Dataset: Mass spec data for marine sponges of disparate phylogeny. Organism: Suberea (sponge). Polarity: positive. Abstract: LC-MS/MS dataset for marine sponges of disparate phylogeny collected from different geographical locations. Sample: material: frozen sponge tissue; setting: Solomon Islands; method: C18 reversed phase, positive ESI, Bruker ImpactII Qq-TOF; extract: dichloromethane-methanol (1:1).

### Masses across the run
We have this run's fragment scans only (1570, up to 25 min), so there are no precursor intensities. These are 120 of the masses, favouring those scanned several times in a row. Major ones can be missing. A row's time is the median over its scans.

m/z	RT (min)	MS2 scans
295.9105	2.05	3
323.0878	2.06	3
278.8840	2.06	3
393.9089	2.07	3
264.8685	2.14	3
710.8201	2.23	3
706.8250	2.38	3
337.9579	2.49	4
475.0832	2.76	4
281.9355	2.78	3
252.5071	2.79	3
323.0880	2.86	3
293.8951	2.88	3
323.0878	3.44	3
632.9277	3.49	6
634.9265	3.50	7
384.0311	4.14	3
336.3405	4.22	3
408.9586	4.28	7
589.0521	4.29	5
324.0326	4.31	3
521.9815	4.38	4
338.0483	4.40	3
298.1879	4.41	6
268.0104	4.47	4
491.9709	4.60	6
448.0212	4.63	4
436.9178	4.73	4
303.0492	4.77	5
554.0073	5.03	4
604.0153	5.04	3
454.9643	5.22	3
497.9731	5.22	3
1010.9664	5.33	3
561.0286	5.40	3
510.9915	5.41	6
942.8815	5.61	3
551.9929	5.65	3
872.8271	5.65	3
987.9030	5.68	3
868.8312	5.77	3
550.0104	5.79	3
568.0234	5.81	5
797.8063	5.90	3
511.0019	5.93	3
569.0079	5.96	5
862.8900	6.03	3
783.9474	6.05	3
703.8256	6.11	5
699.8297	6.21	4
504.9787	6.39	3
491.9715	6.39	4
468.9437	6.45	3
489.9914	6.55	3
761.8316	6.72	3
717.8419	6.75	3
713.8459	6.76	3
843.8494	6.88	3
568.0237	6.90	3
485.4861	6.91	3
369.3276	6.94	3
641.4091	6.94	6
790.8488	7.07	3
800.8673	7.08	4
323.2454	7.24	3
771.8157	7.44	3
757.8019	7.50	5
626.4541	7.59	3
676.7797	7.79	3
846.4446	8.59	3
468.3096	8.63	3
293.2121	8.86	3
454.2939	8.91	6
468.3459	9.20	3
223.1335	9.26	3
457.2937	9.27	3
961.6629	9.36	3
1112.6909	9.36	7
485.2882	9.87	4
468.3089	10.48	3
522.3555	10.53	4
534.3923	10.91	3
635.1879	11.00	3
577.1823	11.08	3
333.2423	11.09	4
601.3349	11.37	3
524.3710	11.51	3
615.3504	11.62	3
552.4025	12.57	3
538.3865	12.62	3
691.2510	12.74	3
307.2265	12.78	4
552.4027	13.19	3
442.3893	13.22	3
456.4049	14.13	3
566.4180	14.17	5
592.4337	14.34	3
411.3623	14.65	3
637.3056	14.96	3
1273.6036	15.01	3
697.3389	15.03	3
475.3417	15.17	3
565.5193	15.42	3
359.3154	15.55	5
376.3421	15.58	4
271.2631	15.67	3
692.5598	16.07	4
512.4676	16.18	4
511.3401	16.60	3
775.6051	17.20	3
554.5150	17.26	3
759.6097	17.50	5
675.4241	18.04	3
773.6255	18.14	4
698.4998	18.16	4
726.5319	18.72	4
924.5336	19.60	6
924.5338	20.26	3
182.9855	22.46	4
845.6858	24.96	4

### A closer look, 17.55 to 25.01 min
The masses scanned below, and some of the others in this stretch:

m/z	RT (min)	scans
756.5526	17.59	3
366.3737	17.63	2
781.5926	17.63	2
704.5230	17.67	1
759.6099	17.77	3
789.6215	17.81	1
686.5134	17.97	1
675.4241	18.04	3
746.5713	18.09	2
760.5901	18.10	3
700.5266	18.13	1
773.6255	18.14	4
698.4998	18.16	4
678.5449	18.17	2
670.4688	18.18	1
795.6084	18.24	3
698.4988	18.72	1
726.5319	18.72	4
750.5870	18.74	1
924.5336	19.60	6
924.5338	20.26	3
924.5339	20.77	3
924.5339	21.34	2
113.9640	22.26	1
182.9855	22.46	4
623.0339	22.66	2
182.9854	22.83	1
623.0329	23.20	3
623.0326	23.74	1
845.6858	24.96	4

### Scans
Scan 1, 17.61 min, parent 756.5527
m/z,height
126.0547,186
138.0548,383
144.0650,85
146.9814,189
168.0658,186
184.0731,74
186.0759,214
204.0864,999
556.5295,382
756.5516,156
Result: Probably PC 34:3, C42H78NO8P, as [M+H]+. This scan alone may not settle the call. Confidence 0.84.
Assigned peaks:
126.0547 C6H8NO2+
138.0548 C7H8NO2+
144.0650 C6H10NO3+
168.0658 C8H10NO3+
184.0731 C5H15NO4P+
186.0759 C8H12NO4+
204.0864 C8H14NO5+
556.5295 C34H70NO4+
756.5516 C42H79NO8P+ (precursor)

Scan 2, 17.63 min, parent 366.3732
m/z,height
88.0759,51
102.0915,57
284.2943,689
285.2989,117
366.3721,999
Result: [M+H]+ of C24H47NO; probably N-cyclohexyloctadecanamide, CCCCCCCCCCCCCCCCCC(=O)NC1CCCCC1 or a near isomer. Confidence 0.78. Class: Fatty Acyls.
Assigned peaks:
88.0759 C4H10NO+
102.0915 C5H12NO+
284.2943 C18H38NO+ (C6H10 lost)
366.3721 C24H48NO+ (precursor)

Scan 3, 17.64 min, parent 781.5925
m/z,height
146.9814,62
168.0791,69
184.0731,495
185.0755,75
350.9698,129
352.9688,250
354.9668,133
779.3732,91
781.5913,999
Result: Tentative composition C45H83NO7P+. The selected precursor is its M+1 isotope peak.

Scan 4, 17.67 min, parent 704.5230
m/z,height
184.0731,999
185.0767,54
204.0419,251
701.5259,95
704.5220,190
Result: Likely formula C38H74NO8P ([M+H]+, ion C38H75NO8P+). Confidence 0.96. Class: Glycerophospholipids.
Assigned peaks:
184.0731 C5H15NO4P+
204.0419 C7H11NO4P+
704.5220 C38H75NO8P+ (precursor)

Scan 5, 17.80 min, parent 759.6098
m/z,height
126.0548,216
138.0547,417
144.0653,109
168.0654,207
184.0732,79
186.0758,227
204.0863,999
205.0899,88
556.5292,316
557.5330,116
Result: Likely formula C42H82N2O9 ([M+H]+, ion C42H83N2O9+). Confidence 0.84. Class: Organooxygen compounds.
Assigned peaks:
126.0548 C6H8NO2+
138.0547 C7H8NO2+
144.0653 C6H10NO3+
168.0654 C8H10NO3+
186.0758 C8H12NO4+
204.0863 C8H14NO5+
556.5292 C34H70NO4+
Possible structures for C42H82N2O9 [M+H]+ (probability):
CCCCCCCCCCCCCCCC(=O)NC(COC1OC(CO)C(O)C(O)C1NC(C)=O)C(O)C(O)CCCCCCCCCCCCCC, p=49%
CCCCCCCCCCCCCCCC(=O)NC(COC1OC(CO)C(O)C(O)C1NC(C)=O)C(O)C(O)CCCCCCCCCCCC(C)C (in silico), p=6%
something else, p=45%

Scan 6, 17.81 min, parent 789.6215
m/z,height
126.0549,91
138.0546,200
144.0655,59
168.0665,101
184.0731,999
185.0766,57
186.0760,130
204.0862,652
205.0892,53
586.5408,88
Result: Low-mass fragments fit 144.0655 C6H10NO3+, 126.0549 C6H8NO2+. No confident formula. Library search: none.

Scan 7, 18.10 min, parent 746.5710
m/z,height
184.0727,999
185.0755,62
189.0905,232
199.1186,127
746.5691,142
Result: [M+H]+ of PC 33:1, C41H80NO8P. Confidence 0.96.
Assigned peaks:
184.0727 C5H15NO4P+
189.0905 C12H13O2+
746.5691 C41H81NO8P+ (precursor)

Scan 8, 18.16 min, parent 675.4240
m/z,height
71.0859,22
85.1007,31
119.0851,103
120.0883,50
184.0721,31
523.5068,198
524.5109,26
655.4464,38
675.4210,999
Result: Tentative composition C40H60NaO7+. This ion alone may not settle the call.

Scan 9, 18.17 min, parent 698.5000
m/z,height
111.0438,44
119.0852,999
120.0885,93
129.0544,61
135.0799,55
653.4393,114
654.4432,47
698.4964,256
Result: Neutral losses: C2H7N to 653.4393. Tentative formulas, best first: C42H68NO7+, score 0.73. If right, neutral C42H67NO7, [M+H]+. Assuming C42H68NO7+: fragment formulas: 653.4393 C40H61O7+, 135.0799 C9H11O+, 129.0544 C6H9O3+, 119.0852 C9H11+, 111.0438 C6H7O2+. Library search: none.

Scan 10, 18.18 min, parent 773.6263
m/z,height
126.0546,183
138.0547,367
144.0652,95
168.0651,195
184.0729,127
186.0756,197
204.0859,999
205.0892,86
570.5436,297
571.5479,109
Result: Likely formula C43H84N2O9 ([M+H]+, ion C43H85N2O9+). Confidence 0.91. Class: Organooxygen compounds.
Assigned peaks:
126.0546 C6H8NO2+
138.0547 C7H8NO2+
144.0652 C6H10NO3+
168.0651 C8H10NO3+
186.0756 C8H12NO4+
204.0859 C8H14NO5+
570.5436 C35H72NO4+
Possible structures for C43H84N2O9 [M+H]+ (probability):
CCCCCCCCCCCCCCCC(=O)NC(COC1OC(CO)C(O)C(O)C1NC(C)=O)C(O)C(O)CCCCCCCCCCCCC(C)C (in silico), p=11%
something else, p=89%

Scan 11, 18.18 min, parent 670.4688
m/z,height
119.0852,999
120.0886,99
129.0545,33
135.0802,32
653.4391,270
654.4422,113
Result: Tentative composition C40H64NO7+. Confidence 0.77.
Assigned peaks:
119.0852 C9H11+
653.4391 C40H61O7+ (NH3 lost)

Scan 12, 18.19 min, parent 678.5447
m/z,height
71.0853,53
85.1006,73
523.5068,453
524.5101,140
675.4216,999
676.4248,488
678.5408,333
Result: Low-mass fragments fit 85.1006 C6H13+, 71.0853 C5H11+. No confident formula. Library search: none.

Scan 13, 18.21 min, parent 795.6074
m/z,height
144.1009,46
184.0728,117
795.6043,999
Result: Tentative composition C46H85NO7P+. The selected precursor is its M+1 isotope peak. Confidence 0.52.

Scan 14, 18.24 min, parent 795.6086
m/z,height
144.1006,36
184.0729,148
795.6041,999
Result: Probably PC O-38:5, C46H84NO7P, as [M+H]+. The selected precursor is its M+1 isotope peak. Confidence 0.72.

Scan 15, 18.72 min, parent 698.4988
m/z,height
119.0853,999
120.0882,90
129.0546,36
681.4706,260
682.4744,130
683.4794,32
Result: Likely formula C42H64O7 ([M+NH4]+, ion C42H68NO7+). Confidence 0.72.
Assigned peaks:
119.0853 C9H11+
681.4706 C42H65O7+ (NH3 lost)
Possible structures for C42H64O7 [M+NH4]+ (probability):
CCCCCCCCCCCCCCCCCC(=O)OCC(O)C1OC(c2ccc(C)c(C)c2)OC2COC(c3ccc(C)c(C)c3)OC21, p=33%
something else, p=67%

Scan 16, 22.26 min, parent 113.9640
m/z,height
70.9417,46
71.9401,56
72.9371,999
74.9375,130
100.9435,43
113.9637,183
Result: Likely inorganic or metal-containing ion. Confidence 0.80.

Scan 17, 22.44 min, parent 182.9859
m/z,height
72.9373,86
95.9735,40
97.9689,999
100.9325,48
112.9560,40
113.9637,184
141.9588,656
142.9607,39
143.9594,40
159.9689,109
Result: Likely inorganic or metal-containing ion. This scan alone may not settle the call. Confidence 0.60.

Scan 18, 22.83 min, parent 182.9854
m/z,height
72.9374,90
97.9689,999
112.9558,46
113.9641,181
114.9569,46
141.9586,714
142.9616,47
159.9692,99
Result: Likely inorganic or metal-containing ion. Confidence 0.80.

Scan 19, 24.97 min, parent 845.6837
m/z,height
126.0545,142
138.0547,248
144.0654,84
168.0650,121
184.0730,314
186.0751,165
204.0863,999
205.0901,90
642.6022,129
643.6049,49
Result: Neutral losses: C8H13NO5 to 642.6022. Low-mass fragments fit 144.0654 C6H10NO3+. No confident formula. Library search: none.

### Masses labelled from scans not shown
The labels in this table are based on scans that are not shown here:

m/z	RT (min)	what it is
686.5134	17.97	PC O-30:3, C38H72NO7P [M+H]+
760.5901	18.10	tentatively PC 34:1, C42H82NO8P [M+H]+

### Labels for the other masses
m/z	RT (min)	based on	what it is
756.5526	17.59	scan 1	likely PC 34:3, C42H78NO8P [M+H]+
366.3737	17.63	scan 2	likely N-cyclohexyloctadecanamide or an isomer, C24H47NO [M+H]+, usually a lab contaminant
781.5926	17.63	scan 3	perhaps an isotope peak of C45H83NO7P+
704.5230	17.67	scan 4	probably C38H74NO8P [M+H]+
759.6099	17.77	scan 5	probably C42H82N2O9 [M+H]+
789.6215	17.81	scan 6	unknown
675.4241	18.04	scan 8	tentatively C40H60NaO7+
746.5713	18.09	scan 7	PC 33:1, C41H80NO8P [M+H]+
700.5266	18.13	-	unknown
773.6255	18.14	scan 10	probably C43H84N2O9 [M+H]+
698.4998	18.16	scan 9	unknown
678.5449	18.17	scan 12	unknown
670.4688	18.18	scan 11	tentatively C40H64NO7+
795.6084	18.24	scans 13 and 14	perhaps an isotope peak of C46H85NO7P+
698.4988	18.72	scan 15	probably C42H64O7 [M+NH4]+
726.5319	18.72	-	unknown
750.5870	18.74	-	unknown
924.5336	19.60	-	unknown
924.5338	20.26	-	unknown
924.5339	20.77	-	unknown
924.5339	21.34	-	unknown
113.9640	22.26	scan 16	probably an inorganic or metal-containing ion
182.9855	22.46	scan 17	probably an inorganic or metal-containing ion
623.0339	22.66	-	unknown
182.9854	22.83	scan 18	probably an inorganic or metal-containing ion
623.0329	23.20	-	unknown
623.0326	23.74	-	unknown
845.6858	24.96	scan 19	unknown